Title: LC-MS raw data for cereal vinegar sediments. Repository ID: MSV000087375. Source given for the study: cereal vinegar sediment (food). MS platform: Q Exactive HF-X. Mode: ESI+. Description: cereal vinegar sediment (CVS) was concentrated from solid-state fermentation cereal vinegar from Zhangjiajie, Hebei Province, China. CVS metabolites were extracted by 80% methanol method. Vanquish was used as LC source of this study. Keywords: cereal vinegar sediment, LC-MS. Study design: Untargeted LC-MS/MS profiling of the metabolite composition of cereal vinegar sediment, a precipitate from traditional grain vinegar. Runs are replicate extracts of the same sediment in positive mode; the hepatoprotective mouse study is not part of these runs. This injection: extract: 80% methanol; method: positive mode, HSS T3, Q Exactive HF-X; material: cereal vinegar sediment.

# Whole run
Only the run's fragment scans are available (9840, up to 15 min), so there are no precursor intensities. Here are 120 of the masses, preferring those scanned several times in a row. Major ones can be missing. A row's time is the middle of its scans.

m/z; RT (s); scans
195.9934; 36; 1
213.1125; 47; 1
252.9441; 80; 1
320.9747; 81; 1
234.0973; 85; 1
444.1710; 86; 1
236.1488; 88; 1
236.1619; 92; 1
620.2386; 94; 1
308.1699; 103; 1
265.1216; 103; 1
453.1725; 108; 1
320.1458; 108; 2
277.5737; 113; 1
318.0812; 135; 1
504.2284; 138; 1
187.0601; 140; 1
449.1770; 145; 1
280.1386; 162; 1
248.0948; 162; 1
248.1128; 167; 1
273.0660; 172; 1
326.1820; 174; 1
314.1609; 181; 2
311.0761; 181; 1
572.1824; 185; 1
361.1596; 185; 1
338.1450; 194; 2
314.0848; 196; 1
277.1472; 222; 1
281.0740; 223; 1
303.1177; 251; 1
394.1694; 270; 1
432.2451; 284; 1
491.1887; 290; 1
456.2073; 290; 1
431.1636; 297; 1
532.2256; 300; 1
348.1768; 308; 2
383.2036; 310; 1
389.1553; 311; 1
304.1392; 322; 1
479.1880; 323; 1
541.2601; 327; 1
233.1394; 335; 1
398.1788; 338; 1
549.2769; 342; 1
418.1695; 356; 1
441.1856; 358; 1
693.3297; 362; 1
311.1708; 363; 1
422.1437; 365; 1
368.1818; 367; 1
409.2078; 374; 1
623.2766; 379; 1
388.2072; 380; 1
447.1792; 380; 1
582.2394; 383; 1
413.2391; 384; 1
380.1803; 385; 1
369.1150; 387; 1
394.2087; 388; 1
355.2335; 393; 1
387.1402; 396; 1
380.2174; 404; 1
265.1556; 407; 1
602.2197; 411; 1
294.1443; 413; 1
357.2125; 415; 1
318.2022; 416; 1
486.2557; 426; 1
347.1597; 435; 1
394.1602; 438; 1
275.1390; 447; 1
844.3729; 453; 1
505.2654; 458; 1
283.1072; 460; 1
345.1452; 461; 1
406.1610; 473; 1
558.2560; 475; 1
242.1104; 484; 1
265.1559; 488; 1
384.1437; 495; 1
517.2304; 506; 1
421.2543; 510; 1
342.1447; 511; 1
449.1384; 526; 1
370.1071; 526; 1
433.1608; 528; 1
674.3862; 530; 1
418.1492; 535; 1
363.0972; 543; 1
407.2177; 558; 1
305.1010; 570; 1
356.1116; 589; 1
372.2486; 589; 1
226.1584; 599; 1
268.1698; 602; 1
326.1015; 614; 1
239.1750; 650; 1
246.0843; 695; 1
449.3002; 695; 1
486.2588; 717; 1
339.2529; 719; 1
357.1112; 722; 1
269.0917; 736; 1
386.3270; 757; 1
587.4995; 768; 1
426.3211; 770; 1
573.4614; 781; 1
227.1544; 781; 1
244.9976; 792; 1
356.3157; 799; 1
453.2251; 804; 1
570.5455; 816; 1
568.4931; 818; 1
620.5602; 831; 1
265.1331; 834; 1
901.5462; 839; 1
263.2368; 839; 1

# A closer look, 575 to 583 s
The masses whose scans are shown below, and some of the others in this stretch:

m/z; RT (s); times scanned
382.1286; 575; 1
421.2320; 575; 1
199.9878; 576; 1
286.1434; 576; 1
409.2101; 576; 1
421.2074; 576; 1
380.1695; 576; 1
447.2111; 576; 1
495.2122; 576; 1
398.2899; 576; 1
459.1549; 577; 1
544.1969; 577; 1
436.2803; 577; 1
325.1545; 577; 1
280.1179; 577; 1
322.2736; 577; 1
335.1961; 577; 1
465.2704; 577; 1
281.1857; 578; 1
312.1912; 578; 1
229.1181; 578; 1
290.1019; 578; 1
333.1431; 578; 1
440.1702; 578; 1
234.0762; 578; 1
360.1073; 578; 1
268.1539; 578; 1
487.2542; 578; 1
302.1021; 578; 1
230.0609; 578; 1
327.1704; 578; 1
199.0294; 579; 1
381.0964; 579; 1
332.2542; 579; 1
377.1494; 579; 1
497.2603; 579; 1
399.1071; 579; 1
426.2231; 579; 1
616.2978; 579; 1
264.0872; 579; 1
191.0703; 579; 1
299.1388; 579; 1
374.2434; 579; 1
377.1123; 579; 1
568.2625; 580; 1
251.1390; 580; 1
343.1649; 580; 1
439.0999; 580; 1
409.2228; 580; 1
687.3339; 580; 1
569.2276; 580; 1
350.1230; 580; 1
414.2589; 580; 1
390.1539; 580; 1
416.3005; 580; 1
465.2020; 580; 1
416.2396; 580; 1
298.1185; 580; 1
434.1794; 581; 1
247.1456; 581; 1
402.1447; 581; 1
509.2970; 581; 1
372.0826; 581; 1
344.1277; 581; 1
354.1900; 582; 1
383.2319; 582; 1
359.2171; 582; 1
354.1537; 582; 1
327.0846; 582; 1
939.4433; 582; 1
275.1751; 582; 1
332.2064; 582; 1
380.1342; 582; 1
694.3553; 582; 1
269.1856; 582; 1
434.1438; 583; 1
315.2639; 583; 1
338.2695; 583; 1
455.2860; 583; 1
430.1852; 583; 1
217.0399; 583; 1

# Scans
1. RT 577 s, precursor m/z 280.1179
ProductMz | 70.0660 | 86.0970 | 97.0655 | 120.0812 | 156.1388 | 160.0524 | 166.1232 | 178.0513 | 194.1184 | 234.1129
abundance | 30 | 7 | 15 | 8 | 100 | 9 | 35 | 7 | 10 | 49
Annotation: Ion C14H18NO5+, likely [M+H]+ of C14H17NO5; structure open.
Fragment ions:
- 70.0660 C4H8N+
- 86.0970 C5H12N+
- 97.0655 C6H9O+
- 120.0812 C8H10N+
- 166.1232 C10H16NO+
- 178.0513 C9H8NO3+
- 194.1184 C11H16NO2+ (loss of C3H2O3)
- 234.1129 C13H16NO3+ (loss of CH2O2)

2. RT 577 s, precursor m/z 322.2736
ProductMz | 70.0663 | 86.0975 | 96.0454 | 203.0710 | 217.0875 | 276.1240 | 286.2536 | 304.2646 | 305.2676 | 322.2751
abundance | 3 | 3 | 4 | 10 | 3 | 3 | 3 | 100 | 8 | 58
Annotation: Ion C20H36NO2+, likely [M+H]+ of C20H35NO2; structure open.
Fragment ions:
- 304.2646 C20H34NO+ (loss of H2O)
- 322.2751 C20H36NO2+ precursor

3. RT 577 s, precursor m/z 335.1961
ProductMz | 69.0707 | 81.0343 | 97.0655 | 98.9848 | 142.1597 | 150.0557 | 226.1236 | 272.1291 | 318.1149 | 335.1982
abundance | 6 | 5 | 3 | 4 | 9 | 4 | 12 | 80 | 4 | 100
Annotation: Tentative formulas, best first: C18H27N2O4+, score 0.46. By mass alone: 142.1597 C9H20N+, 81.0343 C5H5O+, 69.0707 C5H9+.

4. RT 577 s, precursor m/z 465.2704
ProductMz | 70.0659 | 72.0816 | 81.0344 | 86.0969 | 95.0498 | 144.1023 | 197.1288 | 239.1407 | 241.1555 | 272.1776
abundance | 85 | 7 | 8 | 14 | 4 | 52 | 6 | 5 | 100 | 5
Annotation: Tentative formulas, best first: C23H37N4O6+, score 0.37. By mass alone: 144.1023 C7H14NO2+, 86.0969 C5H12N+, 81.0344 C5H5O+, 72.0816 C4H10N+, 70.0659 C4H8N+.

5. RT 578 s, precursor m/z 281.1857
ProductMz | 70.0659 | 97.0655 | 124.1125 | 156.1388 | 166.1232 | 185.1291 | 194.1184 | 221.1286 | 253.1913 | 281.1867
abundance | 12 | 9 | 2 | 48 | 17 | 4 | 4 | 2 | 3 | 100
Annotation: Ion C15H25N2O3+, likely [M+H]+ of C15H24N2O3; structure open. Likely class: Carboxylic acids and derivatives.
Fragment ions:
- 70.0659 C4H8N+
- 97.0655 C6H9O+
- 124.1125 C8H14N+
- 156.1388 C9H18NO+
- 166.1232 C10H16NO+
- 185.1291 C9H17N2O2+ (loss of C6H8O)
- 194.1184 C11H16NO2+ (loss of C4H9NO)
- 253.1913 C14H25N2O2+ (loss of CO)
- 281.1867 C15H25N2O3+ precursor

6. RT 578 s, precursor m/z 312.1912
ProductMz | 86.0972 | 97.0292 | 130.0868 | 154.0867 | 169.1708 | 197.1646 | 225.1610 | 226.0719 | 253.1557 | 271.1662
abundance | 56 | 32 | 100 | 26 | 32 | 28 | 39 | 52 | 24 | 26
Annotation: By mass alone: 169.1708 C10H21N2+, 154.0867 C8H12NO2+, 130.0868 C6H12NO2+, 97.0292 C5H5O2+, 86.0972 C5H12N+.

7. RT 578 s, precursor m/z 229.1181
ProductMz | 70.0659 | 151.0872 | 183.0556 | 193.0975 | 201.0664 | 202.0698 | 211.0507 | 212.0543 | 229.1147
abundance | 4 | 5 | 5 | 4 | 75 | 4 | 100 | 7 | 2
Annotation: The ion is C10H17N2O4+. This scan alone may not settle the call.

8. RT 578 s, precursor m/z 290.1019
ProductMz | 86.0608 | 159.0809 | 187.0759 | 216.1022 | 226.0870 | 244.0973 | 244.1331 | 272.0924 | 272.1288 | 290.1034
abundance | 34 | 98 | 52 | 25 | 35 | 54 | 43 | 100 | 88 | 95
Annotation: Ion C15H16NO5+, likely [M+H]+ of C15H15NO5; structure open.
Fragment ions:
- 86.0608 C4H8NO+
- 159.0809 C11H11O+
- 187.0759 C12H11O2+
- 216.1022 C13H14NO2+ (loss of C2H2O3)
- 226.0870 C14H12NO2+ (loss of CH2O2 + H2O)
- 244.0973 C14H14NO3+ (loss of CH2O2)
- 272.0924 C15H14NO4+ (loss of H2O)
- 290.1034 C15H16NO5+ precursor
Candidates for C15H15NO5 [M+H]+, with the chance of each:
- O=C(O)C=CC=CC(=O)NC(Cc1ccccc1)C(=O)O (in silico) 0.12
- Actiketal, Cc1cc(C)c2c(c1)C(=O)C(O)(C1CC(=O)N=C(O)C1)O2 0.09
- O=C(NC(Cc1ccccc1)C(=O)O)c1ccc(CO)o1 (in silico) 0.04
- something else 0.75

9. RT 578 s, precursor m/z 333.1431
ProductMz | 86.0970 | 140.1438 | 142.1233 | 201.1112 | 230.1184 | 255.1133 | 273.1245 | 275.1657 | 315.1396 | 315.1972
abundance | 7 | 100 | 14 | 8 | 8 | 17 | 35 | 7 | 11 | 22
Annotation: Precursor loses C2H4O2 to 273.1245. By mass alone: 142.1233 C8H16NO+, 140.1438 C9H18N+, 86.0970 C5H12N+.

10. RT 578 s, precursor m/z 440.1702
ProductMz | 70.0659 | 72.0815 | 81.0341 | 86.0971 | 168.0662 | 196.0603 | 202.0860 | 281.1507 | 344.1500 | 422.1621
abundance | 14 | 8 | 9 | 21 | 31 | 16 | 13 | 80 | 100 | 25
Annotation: Precursor loses H2O to 422.1621. By mass alone: 168.0662 C8H10NO3+, 86.0971 C5H12N+, 81.0341 C5H5O+, 72.0815 C4H10N+, 70.0659 C4H8N+.

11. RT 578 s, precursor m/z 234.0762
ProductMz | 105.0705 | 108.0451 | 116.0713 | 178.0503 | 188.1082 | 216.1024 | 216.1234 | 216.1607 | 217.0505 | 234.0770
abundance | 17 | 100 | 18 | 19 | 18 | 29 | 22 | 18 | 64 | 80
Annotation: The ion is C12H12NO4+.
Fragment ions:
- 105.0705 C8H9+
- 108.0451 C6H6NO+
- 178.0503 C9H8NO3+ (loss of C3H4O)
- 217.0505 C12H9O4+ (loss of NH3)
- 234.0770 C12H12NO4+ precursor

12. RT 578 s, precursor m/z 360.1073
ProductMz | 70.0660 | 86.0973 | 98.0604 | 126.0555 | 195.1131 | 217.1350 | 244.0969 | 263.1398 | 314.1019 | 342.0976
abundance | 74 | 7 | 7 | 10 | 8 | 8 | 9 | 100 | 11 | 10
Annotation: Precursor loses H2O to 342.0976. By mass alone: 126.0555 C6H8NO2+, 98.0604 C5H8NO+, 86.0973 C5H12N+, 70.0660 C4H8N+.

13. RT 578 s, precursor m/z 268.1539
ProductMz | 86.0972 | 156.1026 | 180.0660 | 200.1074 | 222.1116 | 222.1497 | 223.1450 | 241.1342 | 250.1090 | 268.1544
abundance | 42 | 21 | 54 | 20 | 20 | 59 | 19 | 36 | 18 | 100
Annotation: Ion C14H22NO4+, likely [M+H]+ of C14H21NO4; structure open.
Fragment ions:
- 86.0972 C5H12N+
- 156.1026 C8H14NO2+
- 180.0660 C9H10NO3+ (loss of C5H12O)
- 200.1074 C13H14NO+
- 222.1497 C13H20NO2+ (loss of CH2O2)
- 268.1544 C14H22NO4+ precursor

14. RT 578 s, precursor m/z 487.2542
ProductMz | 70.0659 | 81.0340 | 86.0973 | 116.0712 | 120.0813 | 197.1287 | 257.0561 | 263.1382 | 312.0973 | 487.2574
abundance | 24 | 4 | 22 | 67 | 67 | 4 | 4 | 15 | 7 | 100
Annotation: Ion C25H35N4O6+, likely [M+H]+ of C25H34N4O6; structure open.
Fragment ions:
- 70.0659 C4H8N+
- 81.0340 C5H5O+
- 86.0973 C5H12N+
- 116.0712 C5H10NO2+
- 120.0813 C8H10N+
- 197.1287 C10H17N2O2+
- 257.0561 C13H9N2O4+
- 487.2574 C25H35N4O6+ precursor

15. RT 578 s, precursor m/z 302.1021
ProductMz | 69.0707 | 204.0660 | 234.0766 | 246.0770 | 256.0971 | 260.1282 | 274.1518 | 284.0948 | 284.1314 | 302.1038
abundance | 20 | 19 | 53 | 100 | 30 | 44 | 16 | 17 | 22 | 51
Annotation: Ion C16H16NO5+, likely [M+H]+ of C16H15NO5; structure open.
Fragment ions:
- 69.0707 C5H9+
- 204.0660 C11H10NO3+ (loss of C5H6O2)
- 234.0766 C12H12NO4+ (loss of C4H4O)
- 246.0770 C13H12NO4+ (loss of C3H4O)
- 256.0971 C15H14NO3+ (loss of CH2O2)
- 302.1038 C16H16NO5+ precursor

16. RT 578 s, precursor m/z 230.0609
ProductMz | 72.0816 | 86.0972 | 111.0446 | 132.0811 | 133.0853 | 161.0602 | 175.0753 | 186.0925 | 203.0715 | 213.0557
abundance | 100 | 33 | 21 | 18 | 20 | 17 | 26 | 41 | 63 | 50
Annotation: By mass alone: 111.0446 C6H7O2+, 72.0816 C4H10N+.

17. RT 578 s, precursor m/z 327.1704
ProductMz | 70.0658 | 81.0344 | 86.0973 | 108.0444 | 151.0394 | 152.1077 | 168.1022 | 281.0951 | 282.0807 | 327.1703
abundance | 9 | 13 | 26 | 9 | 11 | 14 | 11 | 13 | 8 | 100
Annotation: Tentative composition C19H23N2O3+.
Fragment ions:
- 70.0658 C4H8N+
- 81.0344 C5H5O+
- 86.0973 C5H12N+
- 108.0444 C6H6NO+
- 151.0394 C8H7O3+
- 152.1077 C9H14NO+
- 168.1022 C9H14NO2+
- 327.1703 C19H23N2O3+ precursor

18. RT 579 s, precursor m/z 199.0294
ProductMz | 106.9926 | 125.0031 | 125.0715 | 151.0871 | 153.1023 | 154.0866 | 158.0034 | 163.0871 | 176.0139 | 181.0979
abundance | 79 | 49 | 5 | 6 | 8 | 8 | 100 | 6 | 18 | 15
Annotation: No annotation.

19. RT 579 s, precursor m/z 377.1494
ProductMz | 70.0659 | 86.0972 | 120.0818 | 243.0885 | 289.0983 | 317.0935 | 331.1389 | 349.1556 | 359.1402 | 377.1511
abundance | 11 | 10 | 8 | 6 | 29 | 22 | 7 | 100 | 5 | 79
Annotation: Tentative formulas, best first: C22H21N2O4+, score 0.89. If right, neutral C22H20N2O4, [M+H]+. Assuming C22H21N2O4+: fragments: 359.1402 C22H19N2O3+, 349.1556 C21H21N2O3+, 317.0935 C19H13N2O3+, 289.0983 C18H13N2O2+, 120.0818 C8H10N+, 86.0972 C5H12N+, 70.0659 C4H8N+. Precursor loses CO to 349.1556.

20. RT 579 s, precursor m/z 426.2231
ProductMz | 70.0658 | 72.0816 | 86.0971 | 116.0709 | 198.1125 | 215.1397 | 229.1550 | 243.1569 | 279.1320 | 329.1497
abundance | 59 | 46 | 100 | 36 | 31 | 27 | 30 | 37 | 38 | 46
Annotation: By mass alone: 116.0709 C5H10NO2+, 86.0971 C5H12N+, 72.0816 C4H10N+, 70.0658 C4H8N+.

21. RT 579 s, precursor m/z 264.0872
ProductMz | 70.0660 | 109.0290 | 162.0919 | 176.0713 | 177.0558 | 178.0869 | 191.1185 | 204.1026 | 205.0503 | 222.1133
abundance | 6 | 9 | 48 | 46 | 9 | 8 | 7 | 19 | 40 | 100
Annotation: By mass alone: 109.0290 C6H5O2+, 70.0660 C4H8N+.

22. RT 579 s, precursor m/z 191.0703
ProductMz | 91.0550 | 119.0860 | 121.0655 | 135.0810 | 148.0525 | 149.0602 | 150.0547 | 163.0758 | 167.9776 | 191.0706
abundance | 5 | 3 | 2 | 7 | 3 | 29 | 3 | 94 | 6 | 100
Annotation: The ion is C11H11O3+.
Fragment ions:
- 91.0550 C7H7+
- 135.0810 C9H11O+ (loss of C2O2)
- 149.0602 C9H9O2+ (loss of C2H2O)
- 163.0758 C10H11O2+ (loss of CO)
- 191.0706 C11H11O3+ precursor

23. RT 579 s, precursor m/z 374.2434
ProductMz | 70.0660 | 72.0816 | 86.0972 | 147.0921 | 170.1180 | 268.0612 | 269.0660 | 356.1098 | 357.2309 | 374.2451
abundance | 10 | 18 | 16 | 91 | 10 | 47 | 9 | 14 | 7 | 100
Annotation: Tentative composition C21H32N3O3+. The call may need more than this one scan.
Fragment ions:
- 70.0660 C4H8N+
- 72.0816 C4H10N+
- 86.0972 C5H12N+
- 147.0921 C9H11N2+
- 170.1180 C9H16NO2+
- 374.2451 C21H32N3O3+ precursor
Candidates for C21H31N3O3 [M+H]+, with the chance of each:
- CC(C)(C)c1cc(CNC(Cc2cnc[nH]2)C(=O)O)cc(C(C)(C)C)c1O (in silico) 0.11
- something else 0.89

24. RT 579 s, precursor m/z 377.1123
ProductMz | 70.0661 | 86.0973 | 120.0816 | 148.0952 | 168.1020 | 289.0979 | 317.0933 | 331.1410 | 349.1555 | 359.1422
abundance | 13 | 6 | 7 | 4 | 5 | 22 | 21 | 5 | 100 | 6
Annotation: Tentative composition C21H17N2O5+. This scan alone may not settle the call.

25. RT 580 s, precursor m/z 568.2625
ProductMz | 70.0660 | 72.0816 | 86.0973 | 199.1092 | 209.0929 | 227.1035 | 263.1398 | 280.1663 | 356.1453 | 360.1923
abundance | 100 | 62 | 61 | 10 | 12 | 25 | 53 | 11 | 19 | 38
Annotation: By mass alone: 86.0973 C5H12N+, 72.0816 C4H10N+, 70.0660 C4H8N+.

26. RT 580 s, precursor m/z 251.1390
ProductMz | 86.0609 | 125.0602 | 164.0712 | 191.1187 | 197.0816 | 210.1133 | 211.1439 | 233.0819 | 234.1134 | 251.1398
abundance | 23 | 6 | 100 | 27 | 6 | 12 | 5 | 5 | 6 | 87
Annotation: Ion C13H19N2O3+, likely [M+H]+ of C13H18N2O3; structure open.
Fragment ions:
- 86.0609 C4H8NO+
- 125.0602 C7H9O2+
- 164.0712 C9H10NO2+ (loss of C4H9NO)
- 191.1187 C11H15N2O+ (loss of C2H4O2)
- 210.1133 C11H16NO3+ (loss of C2H3N)
- 234.1134 C13H16NO3+ (loss of NH3)
- 251.1398 C13H19N2O3+ precursor

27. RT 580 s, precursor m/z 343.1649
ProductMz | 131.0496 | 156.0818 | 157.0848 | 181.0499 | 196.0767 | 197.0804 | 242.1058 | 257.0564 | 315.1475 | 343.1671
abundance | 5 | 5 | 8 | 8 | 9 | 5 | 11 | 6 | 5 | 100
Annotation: Ion C19H23N2O4+, likely [M+H]+ of C19H22N2O4; structure open.
Fragment ions:
- 131.0496 C9H7O+
- 156.0818 C11H10N+
- 181.0499 C9H9O4+
- 196.0767 C13H10NO+
- 242.1058 C14H14N2O2+•
- 257.0564 C13H9N2O4+ (loss of C6H14)
- 315.1475 C18H21NO4+•
- 343.1671 C19H23N2O4+ precursor

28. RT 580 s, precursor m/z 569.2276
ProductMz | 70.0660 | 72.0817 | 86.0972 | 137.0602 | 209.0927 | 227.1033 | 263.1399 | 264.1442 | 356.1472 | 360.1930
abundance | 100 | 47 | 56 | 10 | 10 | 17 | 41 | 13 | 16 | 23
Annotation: By mass alone: 86.0972 C5H12N+, 70.0660 C4H8N+.

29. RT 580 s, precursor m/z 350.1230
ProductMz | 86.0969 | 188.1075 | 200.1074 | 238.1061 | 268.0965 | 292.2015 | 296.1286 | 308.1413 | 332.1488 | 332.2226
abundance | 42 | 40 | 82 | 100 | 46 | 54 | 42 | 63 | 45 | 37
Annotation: Tentative composition C17H20NO7+.

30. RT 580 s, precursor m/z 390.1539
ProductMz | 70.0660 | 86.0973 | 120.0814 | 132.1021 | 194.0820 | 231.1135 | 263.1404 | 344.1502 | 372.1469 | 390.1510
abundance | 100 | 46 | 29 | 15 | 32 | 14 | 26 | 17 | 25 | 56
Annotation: Precursor loses CH2O2 to 344.1502. By mass alone: 132.1021 C6H14NO2+, 120.0814 C8H10N+, 86.0973 C5H12N+, 70.0660 C4H8N+.

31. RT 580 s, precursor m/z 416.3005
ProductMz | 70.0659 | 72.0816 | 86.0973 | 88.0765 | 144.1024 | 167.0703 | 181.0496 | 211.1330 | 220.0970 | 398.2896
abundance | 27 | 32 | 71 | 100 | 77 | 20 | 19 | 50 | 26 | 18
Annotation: Ion C22H42NO6+, likely [M+H]+ of C22H41NO6; structure open.
Fragment ions:
- 70.0659 C4H8N+
- 72.0816 C4H10N+
- 86.0973 C5H12N+
- 88.0765 C4H10NO+
- 144.1024 C7H14NO2+
- 167.0703 C9H11O3+
- 181.0496 C9H9O4+
- 211.1330 C12H19O3+
- 220.0970 C12H14NO3+

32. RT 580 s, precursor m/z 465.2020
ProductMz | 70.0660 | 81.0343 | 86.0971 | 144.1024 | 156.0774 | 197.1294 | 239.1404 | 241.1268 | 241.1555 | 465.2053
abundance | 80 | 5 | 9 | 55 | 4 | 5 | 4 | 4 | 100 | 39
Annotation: By mass alone: 144.1024 C7H14NO2+, 86.0971 C5H12N+, 70.0660 C4H8N+.

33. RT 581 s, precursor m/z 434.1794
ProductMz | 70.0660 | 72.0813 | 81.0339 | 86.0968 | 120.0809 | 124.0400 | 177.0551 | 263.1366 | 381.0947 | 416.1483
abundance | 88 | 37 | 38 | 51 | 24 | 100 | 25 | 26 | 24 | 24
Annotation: By mass alone: 124.0400 C6H6NO2+, 120.0809 C8H10N+, 86.0968 C5H12N+, 81.0339 C5H5O+, 72.0813 C4H10N+, 70.0660 C4H8N+.

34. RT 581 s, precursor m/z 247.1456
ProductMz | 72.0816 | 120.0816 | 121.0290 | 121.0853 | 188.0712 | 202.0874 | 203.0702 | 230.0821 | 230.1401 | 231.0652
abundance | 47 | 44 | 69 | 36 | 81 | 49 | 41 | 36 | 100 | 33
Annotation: By mass alone: 120.0816 C8H10N+, 72.0816 C4H10N+.

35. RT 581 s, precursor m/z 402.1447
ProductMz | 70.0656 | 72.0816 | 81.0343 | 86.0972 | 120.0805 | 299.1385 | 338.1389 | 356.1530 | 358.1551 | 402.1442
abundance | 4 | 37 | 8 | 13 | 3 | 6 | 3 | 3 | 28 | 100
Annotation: By mass alone: 86.0972 C5H12N+, 81.0343 C5H5O+, 72.0816 C4H10N+, 70.0656 C4H8N+.

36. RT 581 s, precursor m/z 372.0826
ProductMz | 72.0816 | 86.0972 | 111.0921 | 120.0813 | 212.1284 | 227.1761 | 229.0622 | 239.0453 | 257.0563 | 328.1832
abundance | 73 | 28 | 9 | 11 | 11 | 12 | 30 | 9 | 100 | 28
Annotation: Tentative formulas, best first: C15H16F2N3O4S+, score 0.63; C17H14N3O7+, score 0.36. If right, neutral C15H15F2N3O4S, [M+H]+. Assuming C15H16F2N3O4S+: assigned ions: 120.0813 C8H10N+, 111.0921 C6H11N2+, 86.0972 C5H12N+, 72.0816 C4H10N+.

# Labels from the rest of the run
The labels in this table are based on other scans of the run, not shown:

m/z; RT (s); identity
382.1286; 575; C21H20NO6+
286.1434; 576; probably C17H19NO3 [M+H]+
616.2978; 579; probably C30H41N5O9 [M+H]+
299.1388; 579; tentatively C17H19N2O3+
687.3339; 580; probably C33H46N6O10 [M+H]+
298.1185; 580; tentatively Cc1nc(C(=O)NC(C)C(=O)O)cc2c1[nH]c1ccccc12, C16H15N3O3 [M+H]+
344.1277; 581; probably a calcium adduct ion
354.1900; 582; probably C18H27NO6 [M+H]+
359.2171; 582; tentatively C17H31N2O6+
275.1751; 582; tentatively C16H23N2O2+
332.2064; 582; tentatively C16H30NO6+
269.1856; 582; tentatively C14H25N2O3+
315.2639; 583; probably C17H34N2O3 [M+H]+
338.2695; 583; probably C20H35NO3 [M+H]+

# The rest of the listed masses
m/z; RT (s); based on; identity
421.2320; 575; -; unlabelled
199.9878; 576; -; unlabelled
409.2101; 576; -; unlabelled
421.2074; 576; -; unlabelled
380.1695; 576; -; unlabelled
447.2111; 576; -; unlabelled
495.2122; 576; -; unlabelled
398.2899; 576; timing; probably [M+H-H2O]+ of the molecule that gives 416.3005 (C22H41NO6)
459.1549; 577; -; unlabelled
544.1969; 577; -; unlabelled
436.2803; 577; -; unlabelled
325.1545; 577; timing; probably [M+H-H2O]+ of the molecule that gives 343.1649 (C19H22N2O4)
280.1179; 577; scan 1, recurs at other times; probably C14H17NO5 [M+H]+ (perhaps background, or a peak's tail)
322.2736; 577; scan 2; probably C20H35NO2 [M+H]+
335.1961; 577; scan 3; unlabelled
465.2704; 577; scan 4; unlabelled
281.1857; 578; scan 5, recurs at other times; probably C15H24N2O3 [M+H]+ (perhaps background, or a peak's tail)
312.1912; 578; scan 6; unlabelled
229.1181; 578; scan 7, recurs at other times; probably C10H17N2O4+ (perhaps background, or a peak's tail)
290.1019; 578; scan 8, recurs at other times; probably C15H15NO5 [M+H]+ (perhaps background, or a peak's tail)
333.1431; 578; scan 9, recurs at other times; unlabelled (perhaps background, or a peak's tail)
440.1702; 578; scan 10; unlabelled
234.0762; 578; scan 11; C12H12NO4+
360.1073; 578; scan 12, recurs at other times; unlabelled (perhaps background, or a peak's tail)
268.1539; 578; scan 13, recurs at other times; probably C14H21NO4 [M+H]+ (perhaps background, or a peak's tail)
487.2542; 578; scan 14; probably C25H34N4O6 [M+H]+
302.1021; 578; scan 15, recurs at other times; probably C16H15NO5 [M+H]+ (perhaps background, or a peak's tail)
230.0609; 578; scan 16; unlabelled
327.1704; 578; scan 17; tentatively C19H23N2O3+
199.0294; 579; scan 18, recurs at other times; unlabelled (perhaps background, or a peak's tail)
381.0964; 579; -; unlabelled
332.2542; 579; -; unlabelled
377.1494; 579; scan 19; unlabelled
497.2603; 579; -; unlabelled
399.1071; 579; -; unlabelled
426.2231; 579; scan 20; unlabelled
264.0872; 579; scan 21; unlabelled
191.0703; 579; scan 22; C11H11O3+
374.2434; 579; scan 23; tentatively C21H32N3O3+
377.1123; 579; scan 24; tentatively C21H17N2O5+
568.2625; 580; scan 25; unlabelled
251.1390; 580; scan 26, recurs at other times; probably C13H18N2O3 [M+H]+ (perhaps background, or a peak's tail)
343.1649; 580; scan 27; probably C19H22N2O4 [M+H]+
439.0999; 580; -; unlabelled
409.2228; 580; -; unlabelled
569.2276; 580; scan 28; unlabelled
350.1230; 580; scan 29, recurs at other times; tentatively C17H20NO7+ (perhaps background, or a peak's tail)
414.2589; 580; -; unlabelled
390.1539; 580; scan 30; unlabelled
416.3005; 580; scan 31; probably C22H41NO6 [M+H]+
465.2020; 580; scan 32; unlabelled
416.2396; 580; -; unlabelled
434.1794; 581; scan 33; unlabelled
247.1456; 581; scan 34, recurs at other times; unlabelled (perhaps background, or a peak's tail)
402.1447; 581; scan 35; unlabelled
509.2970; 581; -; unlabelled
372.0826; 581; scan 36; unlabelled
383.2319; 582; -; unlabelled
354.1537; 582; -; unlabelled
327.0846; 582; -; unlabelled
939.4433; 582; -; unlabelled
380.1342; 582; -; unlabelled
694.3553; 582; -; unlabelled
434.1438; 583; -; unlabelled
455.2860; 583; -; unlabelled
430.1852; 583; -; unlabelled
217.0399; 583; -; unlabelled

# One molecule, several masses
- At 580 s, 2 masses probably come from one molecule, C19H22N2O4: 343.1649 [M+H]+ and 325.1545 [M+H-H2O]+.
- At 580 s, 2 masses probably come from one molecule, C22H41NO6: 416.3005 [M+H]+ and 398.2899 [M+H-H2O]+.